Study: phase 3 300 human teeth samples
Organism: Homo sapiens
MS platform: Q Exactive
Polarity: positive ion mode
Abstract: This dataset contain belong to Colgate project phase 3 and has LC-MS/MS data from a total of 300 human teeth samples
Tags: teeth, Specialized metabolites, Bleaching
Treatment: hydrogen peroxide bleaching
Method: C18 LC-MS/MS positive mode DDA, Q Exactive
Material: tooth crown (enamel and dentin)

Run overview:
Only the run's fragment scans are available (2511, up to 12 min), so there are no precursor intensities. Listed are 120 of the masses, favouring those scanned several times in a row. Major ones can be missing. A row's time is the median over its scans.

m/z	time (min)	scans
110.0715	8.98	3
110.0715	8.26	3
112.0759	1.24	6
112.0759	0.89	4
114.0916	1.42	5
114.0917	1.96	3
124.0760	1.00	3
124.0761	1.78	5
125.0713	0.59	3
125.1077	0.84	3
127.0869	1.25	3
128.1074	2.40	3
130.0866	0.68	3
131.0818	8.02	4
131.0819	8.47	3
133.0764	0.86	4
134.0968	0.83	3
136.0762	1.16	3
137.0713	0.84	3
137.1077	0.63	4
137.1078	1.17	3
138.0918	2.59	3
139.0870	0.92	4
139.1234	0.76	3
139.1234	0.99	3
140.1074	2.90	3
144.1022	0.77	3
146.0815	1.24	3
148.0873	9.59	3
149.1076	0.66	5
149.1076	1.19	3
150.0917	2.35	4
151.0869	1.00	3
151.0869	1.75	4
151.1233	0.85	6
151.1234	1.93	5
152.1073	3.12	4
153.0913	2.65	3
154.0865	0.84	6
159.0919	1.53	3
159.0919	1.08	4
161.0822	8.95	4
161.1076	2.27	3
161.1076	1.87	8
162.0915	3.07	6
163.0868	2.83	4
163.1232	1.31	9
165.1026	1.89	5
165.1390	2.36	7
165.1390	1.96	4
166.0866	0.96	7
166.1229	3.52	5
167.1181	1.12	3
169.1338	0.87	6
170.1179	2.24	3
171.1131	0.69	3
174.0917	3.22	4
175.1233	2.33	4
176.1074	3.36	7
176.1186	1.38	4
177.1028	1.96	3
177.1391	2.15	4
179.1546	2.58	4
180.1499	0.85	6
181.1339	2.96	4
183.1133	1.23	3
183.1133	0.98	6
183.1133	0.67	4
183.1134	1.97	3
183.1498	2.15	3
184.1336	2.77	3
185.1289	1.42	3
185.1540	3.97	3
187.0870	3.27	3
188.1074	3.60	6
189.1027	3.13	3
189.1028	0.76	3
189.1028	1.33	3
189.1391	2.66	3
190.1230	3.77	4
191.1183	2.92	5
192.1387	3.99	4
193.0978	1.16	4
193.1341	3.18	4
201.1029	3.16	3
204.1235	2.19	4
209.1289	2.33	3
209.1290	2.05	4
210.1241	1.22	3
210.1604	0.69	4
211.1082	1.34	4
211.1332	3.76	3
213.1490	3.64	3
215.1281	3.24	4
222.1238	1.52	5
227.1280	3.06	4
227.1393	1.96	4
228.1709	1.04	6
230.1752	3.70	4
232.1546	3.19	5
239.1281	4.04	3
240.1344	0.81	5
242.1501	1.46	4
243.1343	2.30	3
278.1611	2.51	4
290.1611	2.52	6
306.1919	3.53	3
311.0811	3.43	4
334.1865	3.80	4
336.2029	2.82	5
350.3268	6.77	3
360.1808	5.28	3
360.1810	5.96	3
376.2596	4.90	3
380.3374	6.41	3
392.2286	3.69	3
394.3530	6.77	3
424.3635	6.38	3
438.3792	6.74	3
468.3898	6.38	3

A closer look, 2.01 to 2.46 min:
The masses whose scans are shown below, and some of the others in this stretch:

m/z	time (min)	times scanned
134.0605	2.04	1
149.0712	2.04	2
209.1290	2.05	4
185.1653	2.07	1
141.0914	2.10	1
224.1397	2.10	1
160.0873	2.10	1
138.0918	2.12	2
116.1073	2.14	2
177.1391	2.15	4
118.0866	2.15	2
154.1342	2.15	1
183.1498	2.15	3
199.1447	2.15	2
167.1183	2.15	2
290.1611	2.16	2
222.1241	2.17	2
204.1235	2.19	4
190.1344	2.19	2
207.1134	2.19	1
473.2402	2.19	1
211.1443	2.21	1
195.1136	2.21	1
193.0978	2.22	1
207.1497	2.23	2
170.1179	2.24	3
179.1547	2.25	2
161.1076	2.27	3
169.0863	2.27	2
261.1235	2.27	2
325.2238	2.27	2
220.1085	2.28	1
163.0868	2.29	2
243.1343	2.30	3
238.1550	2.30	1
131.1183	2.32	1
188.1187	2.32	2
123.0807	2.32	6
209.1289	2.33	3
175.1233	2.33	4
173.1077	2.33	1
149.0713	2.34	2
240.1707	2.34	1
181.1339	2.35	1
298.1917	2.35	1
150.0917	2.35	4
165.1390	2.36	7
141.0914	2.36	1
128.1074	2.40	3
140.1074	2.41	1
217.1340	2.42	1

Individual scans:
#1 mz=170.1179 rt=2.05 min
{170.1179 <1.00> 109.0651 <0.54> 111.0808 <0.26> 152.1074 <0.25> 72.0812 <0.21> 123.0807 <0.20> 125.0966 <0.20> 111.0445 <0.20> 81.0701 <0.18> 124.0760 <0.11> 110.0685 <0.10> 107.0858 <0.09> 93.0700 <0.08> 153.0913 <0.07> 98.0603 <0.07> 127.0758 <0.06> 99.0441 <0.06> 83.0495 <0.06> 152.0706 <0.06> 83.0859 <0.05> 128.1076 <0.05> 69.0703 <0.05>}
Composition C9H16NO2+; not identified further. Confidence 1.00.
Annotated peaks: m/z 69.0703 C5H9+; m/z 72.0812 C4H10N+ (C5H6O2 lost); m/z 81.0701 C6H9+ (C3H7NO2 lost); m/z 83.0495 C5H7O+ (C4H9NO lost); m/z 83.0859 C6H11+ (C3H5NO2 lost); m/z 93.0700 C7H9+ (C2H7NO2 lost); m/z 98.0603 C5H8NO+ (C4H8O lost); m/z 99.0441 C5H7O2+ (C4H9N lost); m/z 107.0858 C8H11+ (CH5NO2 lost); m/z 109.0651 C7H9O+ (C2H7NO lost); m/z 111.0445 C6H7O2+ (C3H9N lost); m/z 111.0808 C7H11O+ (C2H5NO lost); m/z 123.0807 C8H11O+ (CH5NO lost); m/z 124.0760 C7H10NO+ (C2H6O lost); m/z 125.0966 C8H13O+ (CH3NO lost); m/z 127.0758 C7H11O2+ (C2H5N lost); m/z 128.1076 C7H14NO+ (C2H2O lost); m/z 152.1074 C9H14NO+ (H2O lost); m/z 153.0913 C9H13O2+ (NH3 lost); m/z 170.1179 C9H16NO2+ precursor

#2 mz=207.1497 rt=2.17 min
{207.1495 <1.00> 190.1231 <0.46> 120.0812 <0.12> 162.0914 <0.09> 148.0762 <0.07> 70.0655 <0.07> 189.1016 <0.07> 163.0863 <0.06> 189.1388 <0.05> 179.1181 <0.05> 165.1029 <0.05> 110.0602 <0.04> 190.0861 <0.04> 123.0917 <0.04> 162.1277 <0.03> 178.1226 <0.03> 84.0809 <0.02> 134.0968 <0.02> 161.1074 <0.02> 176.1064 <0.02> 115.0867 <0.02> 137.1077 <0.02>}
Composition C12H19N2O+; not identified further. Confidence 0.98.
Annotated peaks: m/z 70.0655 C4H8N+; m/z 84.0809 C5H10N+; m/z 110.0602 C6H8NO+ (C6H11N lost); m/z 115.0867 C5H11N2O+ (C7H8 lost); m/z 120.0812 C8H10N+ (C4H9NO lost); m/z 123.0917 C7H11N2+ (C5H8O lost); m/z 134.0968 C9H12N+ (C3H7NO lost); m/z 137.1077 C8H13N2+ (C4H6O lost); m/z 148.0762 C9H10NO+ (C3H9N lost); m/z 161.1074 C10H13N2+ (C2H6O lost); m/z 162.0914 C10H12NO+ (C2H7N lost); m/z 162.1277 C11H16N+ (CH3NO lost); m/z 163.0863 C9H11N2O+ (C3H8 lost); m/z 165.1029 C9H13N2O+ (C3H6 lost); m/z 178.1226 C11H16NO+ (CH3N lost); m/z 179.1181 C10H15N2O+ (C2H4 lost); m/z 189.1388 C12H17N2+ (H2O lost); m/z 190.1231 C12H16NO+ (NH3 lost); m/z 207.1495 C12H19N2O+ precursor

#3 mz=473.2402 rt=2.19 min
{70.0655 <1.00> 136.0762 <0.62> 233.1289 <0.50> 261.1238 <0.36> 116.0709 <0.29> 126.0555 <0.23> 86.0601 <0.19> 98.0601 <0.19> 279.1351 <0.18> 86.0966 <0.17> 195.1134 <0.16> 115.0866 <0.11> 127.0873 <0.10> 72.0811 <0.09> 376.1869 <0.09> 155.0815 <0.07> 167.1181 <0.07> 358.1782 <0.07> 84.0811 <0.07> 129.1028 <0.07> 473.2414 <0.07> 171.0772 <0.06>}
C24H33N4O6+; most likely C24H32N4O6 as [M+H]+. No structure assigned. Confidence 1.00.
Annotated peaks: m/z 70.0655 C4H8N+; m/z 72.0811 C4H10N+; m/z 84.0811 C5H10N+; m/z 86.0601 C4H8NO+; m/z 86.0966 C5H12N+; m/z 98.0601 C5H8NO+; m/z 115.0866 C5H11N2O+; m/z 116.0709 C5H10NO2+; m/z 126.0555 C6H8NO2+; m/z 127.0873 C6H11N2O+; m/z 129.1028 C6H13N2O+; m/z 136.0762 C8H10NO+; m/z 155.0815 C7H11N2O2+; m/z 167.1181 C9H15N2O+; m/z 171.0772 C7H11N2O3+; m/z 195.1134 C10H15N2O2+; m/z 233.1289 C13H17N2O2+; m/z 261.1238 C14H17N2O3+; m/z 279.1351 C14H19N2O4+; m/z 376.1869 C19H26N3O5+ (C5H7NO lost); m/z 473.2414 C24H33N4O6+ precursor
Structure candidates for C24H32N4O6 [M+H]+, most likely first: O=C(O)C1CCCN1C(=O)C(Cc1ccc(O)cc1)NC(=O)C1CCCN1C(=O)C1CCCN1 (in silico): 13%; other: 87%

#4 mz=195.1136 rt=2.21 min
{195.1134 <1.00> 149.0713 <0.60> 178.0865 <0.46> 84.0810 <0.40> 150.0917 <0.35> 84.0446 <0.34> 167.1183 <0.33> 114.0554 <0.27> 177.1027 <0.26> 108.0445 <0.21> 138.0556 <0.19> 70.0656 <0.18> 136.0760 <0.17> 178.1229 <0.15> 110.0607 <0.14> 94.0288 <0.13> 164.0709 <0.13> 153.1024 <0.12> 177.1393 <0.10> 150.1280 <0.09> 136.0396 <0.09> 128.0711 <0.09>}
Composition C10H15N2O2+; not identified further. Confidence 0.92.
Annotated peaks: m/z 70.0656 C4H8N+; m/z 84.0446 C4H6NO+; m/z 84.0810 C5H10N+; m/z 94.0288 C5H4NO+; m/z 108.0445 C6H6NO+ (C4H9NO lost); m/z 110.0607 C6H8NO+ (C4H7NO lost); m/z 114.0554 C5H8NO2+ (C5H7N lost); m/z 128.0711 C6H10NO2+ (C4H5N lost); m/z 136.0396 C7H6NO2+ (C3H9N lost); m/z 136.0760 C8H10NO+ (C2H5NO lost); m/z 138.0556 C7H8NO2+ (C3H7N lost); m/z 149.0713 C8H9N2O+ (C2H6O lost); m/z 150.0917 C9H12NO+ (CH3NO lost); m/z 153.1024 C8H13N2O+ (C2H2O lost); m/z 164.0709 C9H10NO2+ (CH5N lost); m/z 167.1183 C9H15N2O+ (CO lost); m/z 177.1027 C10H13N2O+ (H2O lost); m/z 178.0865 C10H12NO2+ (NH3 lost); m/z 195.1134 C10H15N2O2+ precursor

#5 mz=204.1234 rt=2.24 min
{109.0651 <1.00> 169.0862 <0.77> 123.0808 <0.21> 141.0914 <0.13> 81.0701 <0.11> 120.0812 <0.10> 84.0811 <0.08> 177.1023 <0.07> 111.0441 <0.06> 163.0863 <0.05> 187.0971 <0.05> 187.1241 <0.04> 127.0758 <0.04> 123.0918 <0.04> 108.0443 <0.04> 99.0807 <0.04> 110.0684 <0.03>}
C9H18NO4+; most likely C9H14O4 as [M+NH4]+. No structure assigned. Confidence 0.96.
Annotated peaks: m/z 81.0701 C6H9+; m/z 109.0651 C7H9O+; m/z 111.0441 C6H7O2+; m/z 123.0808 C8H11O+; m/z 141.0914 C8H13O2+ (CH5NO2 lost); m/z 169.0862 C9H13O3+ (H2O + NH3 lost); m/z 187.0971 C9H15O4+ (NH3 lost)
Structure candidates for C9H14O4 [M+NH4]+, most likely first: 3-(2,2-dimethyl-5-oxooxolan-3-yl)propanoic acid, CC1(C)OC(=O)CC1CCC(=O)O: 6%; 3-hydroxy-5,5-dimethyl-3-(2-oxopropyl)oxolan-2-one, CC(=O)CC1(O)CC(C)(C)OC1=O: 4%; other: 90%

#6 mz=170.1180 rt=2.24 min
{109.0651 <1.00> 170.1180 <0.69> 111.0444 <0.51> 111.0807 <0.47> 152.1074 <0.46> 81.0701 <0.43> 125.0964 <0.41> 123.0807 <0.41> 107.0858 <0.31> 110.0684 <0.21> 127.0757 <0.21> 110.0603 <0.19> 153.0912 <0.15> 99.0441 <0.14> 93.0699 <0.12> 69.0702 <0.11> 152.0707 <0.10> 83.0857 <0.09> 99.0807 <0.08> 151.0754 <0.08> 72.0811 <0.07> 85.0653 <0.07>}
Composition C9H16NO2+; not identified further. Confidence 1.00.
Annotated peaks: m/z 69.0702 C5H9+; m/z 72.0811 C4H10N+ (C5H6O2 lost); m/z 81.0701 C6H9+ (C3H7NO2 lost); m/z 83.0857 C6H11+ (C3H5NO2 lost); m/z 85.0653 C5H9O+ (C4H7NO lost); m/z 93.0699 C7H9+ (C2H7NO2 lost); m/z 99.0441 C5H7O2+ (C4H9N lost); m/z 99.0807 C6H11O+ (C3H5NO lost); m/z 107.0858 C8H11+ (CH5NO2 lost); m/z 109.0651 C7H9O+ (C2H7NO lost); m/z 110.0603 C6H8NO+ (C3H8O lost); m/z 111.0444 C6H7O2+ (C3H9N lost); m/z 111.0807 C7H11O+ (C2H5NO lost); m/z 123.0807 C8H11O+ (CH5NO lost); m/z 125.0964 C8H13O+ (CH3NO lost); m/z 127.0757 C7H11O2+ (C2H5N lost); m/z 152.1074 C9H14NO+ (H2O lost); m/z 153.0912 C9H13O2+ (NH3 lost); m/z 170.1180 C9H16NO2+ precursor

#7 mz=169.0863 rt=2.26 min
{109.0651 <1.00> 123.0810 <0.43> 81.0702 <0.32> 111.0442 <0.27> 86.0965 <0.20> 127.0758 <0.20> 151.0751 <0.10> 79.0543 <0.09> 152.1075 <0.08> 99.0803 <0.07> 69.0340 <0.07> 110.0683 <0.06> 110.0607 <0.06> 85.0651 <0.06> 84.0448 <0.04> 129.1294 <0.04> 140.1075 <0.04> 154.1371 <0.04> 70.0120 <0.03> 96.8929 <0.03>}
Formula only (level 4): ion C9H13O3+; adduct uncertain.
Annotated peaks: m/z 69.0340 C4H5O+; m/z 79.0543 C6H7+ (C3H6O3 lost); m/z 81.0702 C6H9+ (C3H4O3 lost); m/z 85.0651 C5H9O+ (C4H4O2 lost); m/z 99.0803 C6H11O+ (C3H2O2 lost); m/z 109.0651 C7H9O+ (C2H4O2 lost); m/z 111.0442 C6H7O2+ (C3H6O lost); m/z 123.0810 C8H11O+ (CH2O2 lost); m/z 127.0758 C7H11O2+ (C2H2O lost); m/z 151.0751 C9H11O2+ (H2O lost)

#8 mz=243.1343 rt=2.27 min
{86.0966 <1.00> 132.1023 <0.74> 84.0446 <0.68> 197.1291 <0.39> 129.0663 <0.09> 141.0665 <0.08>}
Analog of Pyroglutamylvaline (CC(C)C(NC(=O)C1CCC(=O)N1)C(=O)O); mass difference +14.0157, +CH2. Likely C11H18N2O4, observed as [M+H]+. Suggests one more CH2 (methylated form or homolog). The link is tentative.
Annotated peaks: m/z 84.0446 C4H6NO+; m/z 86.0966 C5H12N+; m/z 129.0663 C5H9N2O2+; m/z 132.1023 C6H14NO2+; m/z 197.1291 C10H17N2O2+ (CH2O2 lost)

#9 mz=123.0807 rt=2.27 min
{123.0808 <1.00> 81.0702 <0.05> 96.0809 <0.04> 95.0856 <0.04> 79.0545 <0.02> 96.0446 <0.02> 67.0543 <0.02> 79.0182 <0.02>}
C8H11O+; most likely C8H10O as [M+H]+. No structure assigned. Confidence 0.97.
Annotated peaks: m/z 67.0543 C5H7+ (C3H4O lost); m/z 79.0182 C5H3O+ (C3H8 lost); m/z 79.0545 C6H7+ (C2H4O lost); m/z 81.0702 C6H9+ (C2H2O lost); m/z 95.0856 C7H11+ (CO lost); m/z 123.0808 C8H11O+ precursor

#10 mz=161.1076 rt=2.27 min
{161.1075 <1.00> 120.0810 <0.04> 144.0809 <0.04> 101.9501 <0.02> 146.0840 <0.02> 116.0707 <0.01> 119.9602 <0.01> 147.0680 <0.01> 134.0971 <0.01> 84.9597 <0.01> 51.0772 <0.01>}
Composition C10H13N2+; not identified further. Confidence 0.98.
Annotated peaks: m/z 120.0810 C8H10N+ (C2H3N lost); m/z 134.0971 C9H12N+ (HCN lost); m/z 144.0809 C10H10N+ (NH3 lost); m/z 146.0840 C9H10N2+•; m/z 161.1075 C10H13N2+ precursor

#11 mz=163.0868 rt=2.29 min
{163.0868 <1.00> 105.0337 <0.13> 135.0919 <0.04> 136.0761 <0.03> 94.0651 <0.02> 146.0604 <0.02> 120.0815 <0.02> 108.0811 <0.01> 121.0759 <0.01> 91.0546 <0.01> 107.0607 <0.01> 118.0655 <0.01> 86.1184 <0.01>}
Composition C9H11N2O+; not identified further. Confidence 1.00.
Annotated peaks: m/z 91.0546 C7H7+ (C2H4N2O lost); m/z 94.0651 C6H8N+ (C3H3NO lost); m/z 105.0337 C7H5O+ (C2H6N2 lost); m/z 107.0607 C6H7N2+ (C3H4O lost); m/z 108.0811 C7H10N+ (C2HNO lost); m/z 118.0655 C8H8N+ (CH3NO lost); m/z 120.0815 C8H10N+ (HNCO lost); m/z 121.0759 C7H9N2+ (C2H2O lost); m/z 135.0919 C8H11N2+ (CO lost); m/z 136.0761 C8H10NO+ (HCN lost); m/z 146.0604 C9H8NO+ (NH3 lost); m/z 163.0868 C9H11N2O+ precursor

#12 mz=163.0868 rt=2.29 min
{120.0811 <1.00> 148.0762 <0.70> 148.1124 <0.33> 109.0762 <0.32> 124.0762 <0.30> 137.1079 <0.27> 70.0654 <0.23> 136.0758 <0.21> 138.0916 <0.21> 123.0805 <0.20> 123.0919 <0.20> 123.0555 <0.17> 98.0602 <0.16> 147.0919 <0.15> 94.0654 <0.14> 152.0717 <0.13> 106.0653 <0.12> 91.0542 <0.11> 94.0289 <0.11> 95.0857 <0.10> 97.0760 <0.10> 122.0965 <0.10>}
Composition C9H11N2O+; not identified further. Confidence 0.98.
Annotated peaks: m/z 70.0654 C4H8N+ (C5H3NO lost); m/z 91.0542 C7H7+ (C2H4N2O lost); m/z 94.0289 C5H4NO+ (C4H7N lost); m/z 94.0654 C6H8N+ (C3H3NO lost); m/z 95.0857 C7H11+ (C2N2O lost); m/z 97.0760 C5H9N2+ (C4H2O lost); m/z 98.0602 C5H8NO+ (C4H3N lost); m/z 106.0653 C7H8N+ (C2H3NO lost); m/z 109.0762 C6H9N2+ (C3H2O lost); m/z 120.0811 C8H10N+ (HNCO lost); m/z 123.0555 C6H7N2O+ (C3H4 lost); m/z 123.0805 C8H11O+ (CN2 lost); m/z 124.0762 C7H10NO+ (C2HN lost); m/z 136.0758 C8H10NO+ (HCN lost)

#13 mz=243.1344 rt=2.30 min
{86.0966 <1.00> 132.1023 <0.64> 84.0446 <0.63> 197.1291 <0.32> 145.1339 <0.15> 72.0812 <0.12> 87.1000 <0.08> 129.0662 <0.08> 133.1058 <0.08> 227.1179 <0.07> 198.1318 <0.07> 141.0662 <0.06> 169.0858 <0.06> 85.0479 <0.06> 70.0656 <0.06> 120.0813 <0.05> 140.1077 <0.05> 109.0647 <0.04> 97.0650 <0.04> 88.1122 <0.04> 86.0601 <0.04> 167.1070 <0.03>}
C11H19N2O4+; most likely C11H18N2O4 as [M+H]+. No structure assigned. Confidence 0.89. Class: Carboxylic acids and derivatives.
Annotated peaks: m/z 70.0656 C4H8N+; m/z 72.0812 C4H10N+; m/z 84.0446 C4H6NO+; m/z 86.0966 C5H12N+; m/z 109.0647 C7H9O+; m/z 120.0813 C8H10N+; m/z 129.0662 C5H9N2O2+; m/z 132.1023 C6H14NO2+; m/z 140.1077 C8H14NO+; m/z 141.0662 C6H9N2O2+; m/z 145.1339 C7H17N2O+ (C4H2O3 lost); m/z 169.0858 C9H13O3+ (C2H6N2O lost); m/z 197.1291 C10H17N2O2+ (CH2O2 lost)
Structure candidates for C11H18N2O4 [M+H]+, most likely first: Pyroglutamylleucine, CC(C)CC(NC(=O)C1CCC(=O)N1)C(=O)O: 13%; CC(C)CC1NC(=O)C(CCC(=O)O)NC1=O: 3%; other: 84%

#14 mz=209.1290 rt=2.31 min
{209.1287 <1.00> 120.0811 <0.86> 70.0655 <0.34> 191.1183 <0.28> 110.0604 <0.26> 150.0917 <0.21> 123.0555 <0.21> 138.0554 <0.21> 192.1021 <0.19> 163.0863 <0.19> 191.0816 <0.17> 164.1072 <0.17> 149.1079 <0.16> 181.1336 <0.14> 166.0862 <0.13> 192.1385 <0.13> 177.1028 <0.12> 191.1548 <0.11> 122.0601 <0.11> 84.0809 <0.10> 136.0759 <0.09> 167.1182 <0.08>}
Composition C11H17N2O2+; not identified further. Confidence 1.00.
Annotated peaks: m/z 70.0655 C4H8N+; m/z 84.0809 C5H10N+; m/z 110.0604 C6H8NO+ (C5H9NO lost); m/z 120.0811 C8H10N+ (C3H7NO2 lost); m/z 122.0601 C7H8NO+ (C4H9NO lost); m/z 123.0555 C6H7N2O+ (C5H10O lost); m/z 136.0759 C8H10NO+ (C3H7NO lost); m/z 138.0554 C7H8NO2+ (C4H9N lost); m/z 149.1079 C9H13N2+ (C2H4O2 lost); m/z 150.0917 C9H12NO+ (C2H5NO lost); m/z 163.0863 C9H11N2O+ (C2H6O lost); m/z 164.1072 C10H14NO+ (CH3NO lost); m/z 166.0862 C9H12NO2+ (C2H5N lost); m/z 167.1182 C9H15N2O+ (C2H2O lost); m/z 177.1028 C10H13N2O+ (CH4O lost); m/z 181.1336 C10H17N2O+ (CO lost); m/z 191.1183 C11H15N2O+ (H2O lost); m/z 192.1021 C11H14NO2+ (NH3 lost); m/z 209.1287 C11H17N2O2+ precursor

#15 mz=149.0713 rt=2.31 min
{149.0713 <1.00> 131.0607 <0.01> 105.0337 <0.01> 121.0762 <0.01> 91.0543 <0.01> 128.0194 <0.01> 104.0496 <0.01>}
Composition C8H9N2O+; not identified further. Confidence 1.00.
Annotated peaks: m/z 91.0543 C7H7+ (CH2N2O lost); m/z 104.0496 C7H6N+ (CH3NO lost); m/z 105.0337 C7H5O+ (CH4N2 lost); m/z 121.0762 C7H9N2+ (CO lost); m/z 131.0607 C8H7N2+ (H2O lost); m/z 149.0713 C8H9N2O+ precursor

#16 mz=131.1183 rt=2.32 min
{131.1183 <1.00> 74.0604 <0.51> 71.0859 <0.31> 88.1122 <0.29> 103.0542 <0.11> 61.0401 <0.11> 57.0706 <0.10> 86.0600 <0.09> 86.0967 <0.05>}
C6H15N2O+; most likely C6H14N2O as [M+H]+. No structure assigned. Confidence 0.98. Class: Organic carbonic acids and derivatives.
Annotated peaks: m/z 57.0706 C4H9+ (C2H6N2O lost); m/z 71.0859 C5H11+ (CH4N2O lost); m/z 74.0604 C3H8NO+ (C3H7N lost); m/z 86.0600 C4H8NO+ (C2H7N lost); m/z 86.0967 C5H12N+ (CH3NO lost); m/z 88.1122 C5H14N+ (HNCO lost); m/z 131.1183 C6H15N2O+ precursor
Structure candidates for C6H14N2O [M+H]+, most likely first: pentylurea, CCCCCNC(N)=O: 21%; 3-methylbutylurea, CC(C)CCNC(N)=O: 4%; other: 75%

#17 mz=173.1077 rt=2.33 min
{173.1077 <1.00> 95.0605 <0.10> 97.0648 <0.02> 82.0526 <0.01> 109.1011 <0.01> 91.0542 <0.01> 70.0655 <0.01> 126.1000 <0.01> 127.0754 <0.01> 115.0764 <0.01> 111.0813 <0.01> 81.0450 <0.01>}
Composition C11H13N2+; not identified further. Confidence 0.98.
Annotated peaks: m/z 70.0655 C4H8N+; m/z 81.0450 C4H5N2+ (C7H8 lost); m/z 91.0542 C7H7+ (C4H6N2 lost); m/z 95.0605 C5H7N2+ (C6H6 lost); m/z 173.1077 C11H13N2+ precursor

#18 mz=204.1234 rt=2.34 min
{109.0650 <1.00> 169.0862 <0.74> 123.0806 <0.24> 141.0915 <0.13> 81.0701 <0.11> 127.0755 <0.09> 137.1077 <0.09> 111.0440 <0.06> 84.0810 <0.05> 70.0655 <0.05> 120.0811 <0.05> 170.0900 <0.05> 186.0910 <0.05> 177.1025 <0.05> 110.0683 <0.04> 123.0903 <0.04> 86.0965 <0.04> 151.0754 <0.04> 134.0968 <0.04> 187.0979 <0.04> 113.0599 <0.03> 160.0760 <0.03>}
Composition C9H18NO4+; not identified further. Confidence 1.00. Class: Lactones.
Annotated peaks: m/z 81.0701 C6H9+; m/z 109.0650 C7H9O+; m/z 111.0440 C6H7O2+; m/z 123.0806 C8H11O+; m/z 127.0755 C7H11O2+ (C2H7NO2 lost); m/z 141.0915 C8H13O2+ (CH5NO2 lost); m/z 169.0862 C9H13O3+ (H2O + NH3 lost)

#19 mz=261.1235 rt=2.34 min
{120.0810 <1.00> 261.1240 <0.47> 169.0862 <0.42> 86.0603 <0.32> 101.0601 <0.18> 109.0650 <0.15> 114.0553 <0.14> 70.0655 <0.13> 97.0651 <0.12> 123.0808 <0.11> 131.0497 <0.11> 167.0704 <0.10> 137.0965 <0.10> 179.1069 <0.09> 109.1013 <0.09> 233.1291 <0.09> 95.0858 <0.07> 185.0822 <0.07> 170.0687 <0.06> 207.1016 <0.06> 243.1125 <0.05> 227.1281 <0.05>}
Composition C14H17N2O3+; not identified further. Confidence 1.00.
Annotated peaks: m/z 70.0655 C4H8N+; m/z 86.0603 C4H8NO+; m/z 95.0858 C7H11+; m/z 97.0651 C6H9O+; m/z 101.0601 C5H9O2+; m/z 109.0650 C7H9O+; m/z 109.1013 C8H13+; m/z 114.0553 C5H8NO2+; m/z 120.0810 C8H10N+; m/z 123.0808 C8H11O+; m/z 131.0497 C9H7O+; m/z 137.0965 C9H13O+; m/z 167.0704 C9H11O3+ (C5H6N2 lost); m/z 169.0862 C9H13O3+ (C5H4N2 lost); m/z 179.1069 C11H15O2+ (C3H2N2O lost); m/z 207.1016 C12H15O3+ (C2H2N2 lost); m/z 233.1291 C13H17N2O2+ (CO lost); m/z 261.1240 C14H17N2O3+ precursor

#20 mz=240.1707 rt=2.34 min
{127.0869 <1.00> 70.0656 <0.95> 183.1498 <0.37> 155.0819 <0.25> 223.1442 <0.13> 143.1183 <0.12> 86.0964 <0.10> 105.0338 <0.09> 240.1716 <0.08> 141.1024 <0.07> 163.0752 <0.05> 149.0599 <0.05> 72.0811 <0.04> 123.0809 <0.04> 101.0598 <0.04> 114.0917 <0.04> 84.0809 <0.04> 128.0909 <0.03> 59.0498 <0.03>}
Composition C12H22N3O2+; not identified further. Confidence 0.99.
Annotated peaks: m/z 70.0656 C4H8N+; m/z 72.0811 C4H10N+; m/z 84.0809 C5H10N+; m/z 86.0964 C5H12N+; m/z 101.0598 C5H9O2+; m/z 105.0338 C7H5O+; m/z 114.0917 C6H12NO+; m/z 123.0809 C8H11O+; m/z 127.0869 C6H11N2O+; m/z 141.1024 C7H13N2O+ (C5H9NO lost); m/z 143.1183 C7H15N2O+ (C5H7NO lost); m/z 155.0819 C7H11N2O2+ (C5H11N lost); m/z 183.1498 C10H19N2O+ (C2H3NO lost); m/z 223.1442 C12H19N2O2+ (NH3 lost); m/z 240.1716 C12H22N3O2+ precursor

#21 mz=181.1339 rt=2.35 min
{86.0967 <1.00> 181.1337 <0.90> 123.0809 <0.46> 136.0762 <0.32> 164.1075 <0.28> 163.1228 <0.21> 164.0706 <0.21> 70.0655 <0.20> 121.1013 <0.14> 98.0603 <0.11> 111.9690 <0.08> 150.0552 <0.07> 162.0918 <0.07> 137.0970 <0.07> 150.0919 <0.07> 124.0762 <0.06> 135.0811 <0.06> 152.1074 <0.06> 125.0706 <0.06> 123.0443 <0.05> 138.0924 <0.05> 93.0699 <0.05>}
Composition C10H17N2O+; not identified further. Confidence 0.98.
Annotated peaks: m/z 70.0655 C4H8N+; m/z 86.0967 C5H12N+ (C5H5NO lost); m/z 93.0699 C7H9+ (C3H8N2O lost); m/z 98.0603 C5H8NO+ (C5H9N lost); m/z 121.1013 C9H13+ (CH4N2O lost); m/z 123.0809 C8H11O+ (C2H6N2 lost); m/z 124.0762 C7H10NO+ (C3H7N lost); m/z 125.0706 C6H9N2O+ (C4H8 lost); m/z 135.0811 C9H11O+ (CH6N2 lost); m/z 136.0762 C8H10NO+ (C2H7N lost); m/z 137.0970 C9H13O+ (CH4N2 lost); m/z 138.0924 C8H12NO+ (C2H5N lost); m/z 150.0919 C9H12NO+ (CH5N lost); m/z 152.1074 C9H14NO+ (CH3N lost); m/z 163.1228 C10H15N2+ (H2O lost); m/z 164.1075 C10H14NO+ (NH3 lost); m/z 181.1337 C10H17N2O+ precursor

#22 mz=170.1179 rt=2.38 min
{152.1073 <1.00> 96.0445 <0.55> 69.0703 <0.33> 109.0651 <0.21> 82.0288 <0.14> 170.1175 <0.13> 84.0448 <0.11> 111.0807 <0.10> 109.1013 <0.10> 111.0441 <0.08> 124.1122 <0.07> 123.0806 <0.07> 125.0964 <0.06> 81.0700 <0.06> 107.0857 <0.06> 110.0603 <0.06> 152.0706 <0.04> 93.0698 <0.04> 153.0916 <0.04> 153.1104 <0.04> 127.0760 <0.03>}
C9H16NO2+; most likely C9H15NO2 as [M+H]+. No structure assigned. Confidence 0.87.
Annotated peaks: m/z 69.0703 C5H9+; m/z 81.0700 C6H9+ (C3H7NO2 lost); m/z 82.0288 C4H4NO+ (C5H12O lost); m/z 84.0448 C4H6NO+ (C5H10O lost); m/z 93.0698 C7H9+ (C2H7NO2 lost); m/z 96.0445 C5H6NO+ (C4H10O lost); m/z 107.0857 C8H11+ (CH5NO2 lost); m/z 109.0651 C7H9O+ (C2H7NO lost); m/z 109.1013 C8H13+ (CH3NO2 lost); m/z 110.0603 C6H8NO+ (C3H8O lost); m/z 111.0441 C6H7O2+ (C3H9N lost); m/z 111.0807 C7H11O+ (C2H5NO lost); m/z 123.0806 C8H11O+ (CH5NO lost); m/z 124.1122 C8H14N+ (CH2O2 lost); m/z 125.0964 C8H13O+ (CH3NO lost); m/z 152.1073 C9H14NO+ (H2O lost); m/z 170.1175 C9H16NO2+ precursor

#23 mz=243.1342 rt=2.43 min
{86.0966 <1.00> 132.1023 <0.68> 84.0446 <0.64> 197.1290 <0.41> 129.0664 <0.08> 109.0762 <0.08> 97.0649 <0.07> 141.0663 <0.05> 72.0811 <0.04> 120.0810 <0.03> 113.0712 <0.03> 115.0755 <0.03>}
Composition C11H19N2O4+; not identified further. Confidence 1.00.
Annotated peaks: m/z 72.0811 C4H10N+; m/z 84.0446 C4H6NO+; m/z 86.0966 C5H12N+; m/z 97.0649 C6H9O+; m/z 109.0762 C6H9N2+; m/z 129.0664 C5H9N2O2+; m/z 132.1023 C6H14NO2+; m/z 141.0663 C6H9N2O2+; m/z 197.1290 C10H17N2O2+ (CH2O2 lost)

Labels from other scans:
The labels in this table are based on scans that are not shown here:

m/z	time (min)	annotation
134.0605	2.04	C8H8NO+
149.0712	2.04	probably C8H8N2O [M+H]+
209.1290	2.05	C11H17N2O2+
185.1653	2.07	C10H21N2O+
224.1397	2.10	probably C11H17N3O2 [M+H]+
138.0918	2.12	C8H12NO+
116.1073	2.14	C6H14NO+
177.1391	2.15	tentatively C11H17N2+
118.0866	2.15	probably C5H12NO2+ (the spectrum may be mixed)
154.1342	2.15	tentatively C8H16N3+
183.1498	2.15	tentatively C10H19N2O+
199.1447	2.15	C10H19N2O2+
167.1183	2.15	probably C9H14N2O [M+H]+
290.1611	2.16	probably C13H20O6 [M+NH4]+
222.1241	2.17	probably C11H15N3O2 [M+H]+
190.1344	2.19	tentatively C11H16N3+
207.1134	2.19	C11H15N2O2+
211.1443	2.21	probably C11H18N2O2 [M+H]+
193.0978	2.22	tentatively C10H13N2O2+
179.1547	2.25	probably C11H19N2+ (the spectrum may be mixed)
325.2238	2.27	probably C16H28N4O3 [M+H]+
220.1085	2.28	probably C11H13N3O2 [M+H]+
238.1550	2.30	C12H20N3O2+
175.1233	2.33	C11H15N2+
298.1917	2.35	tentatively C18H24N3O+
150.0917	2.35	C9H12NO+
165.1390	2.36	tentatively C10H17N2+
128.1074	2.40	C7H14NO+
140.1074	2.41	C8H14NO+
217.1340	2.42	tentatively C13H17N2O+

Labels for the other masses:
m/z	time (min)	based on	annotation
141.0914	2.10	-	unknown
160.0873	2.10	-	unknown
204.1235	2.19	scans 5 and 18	probably C9H14O4 [M+NH4]+
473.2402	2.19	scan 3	probably C24H32N4O6 [M+H]+
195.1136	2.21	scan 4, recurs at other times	C10H15N2O2+ (perhaps background, or a peak's tail)
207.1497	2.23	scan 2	C12H19N2O+
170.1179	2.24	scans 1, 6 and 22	probably C9H15NO2 [M+H]+
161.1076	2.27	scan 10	C10H13N2+
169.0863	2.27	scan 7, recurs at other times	C9H13O3+ (perhaps background, or a peak's tail)
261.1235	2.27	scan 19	C14H17N2O3+
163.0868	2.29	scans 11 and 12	C9H11N2O+
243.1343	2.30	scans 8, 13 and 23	probably C11H18N2O4 [M+H]+
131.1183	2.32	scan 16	probably C6H14N2O [M+H]+
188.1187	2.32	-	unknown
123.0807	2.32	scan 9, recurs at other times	probably C8H10O [M+H]+ (perhaps background, or a peak's tail)
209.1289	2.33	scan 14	C11H17N2O2+
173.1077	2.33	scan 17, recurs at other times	C11H13N2+ (perhaps background, or a peak's tail)
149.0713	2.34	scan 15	C8H9N2O+
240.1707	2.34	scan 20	C12H22N3O2+
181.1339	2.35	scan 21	C10H17N2O+
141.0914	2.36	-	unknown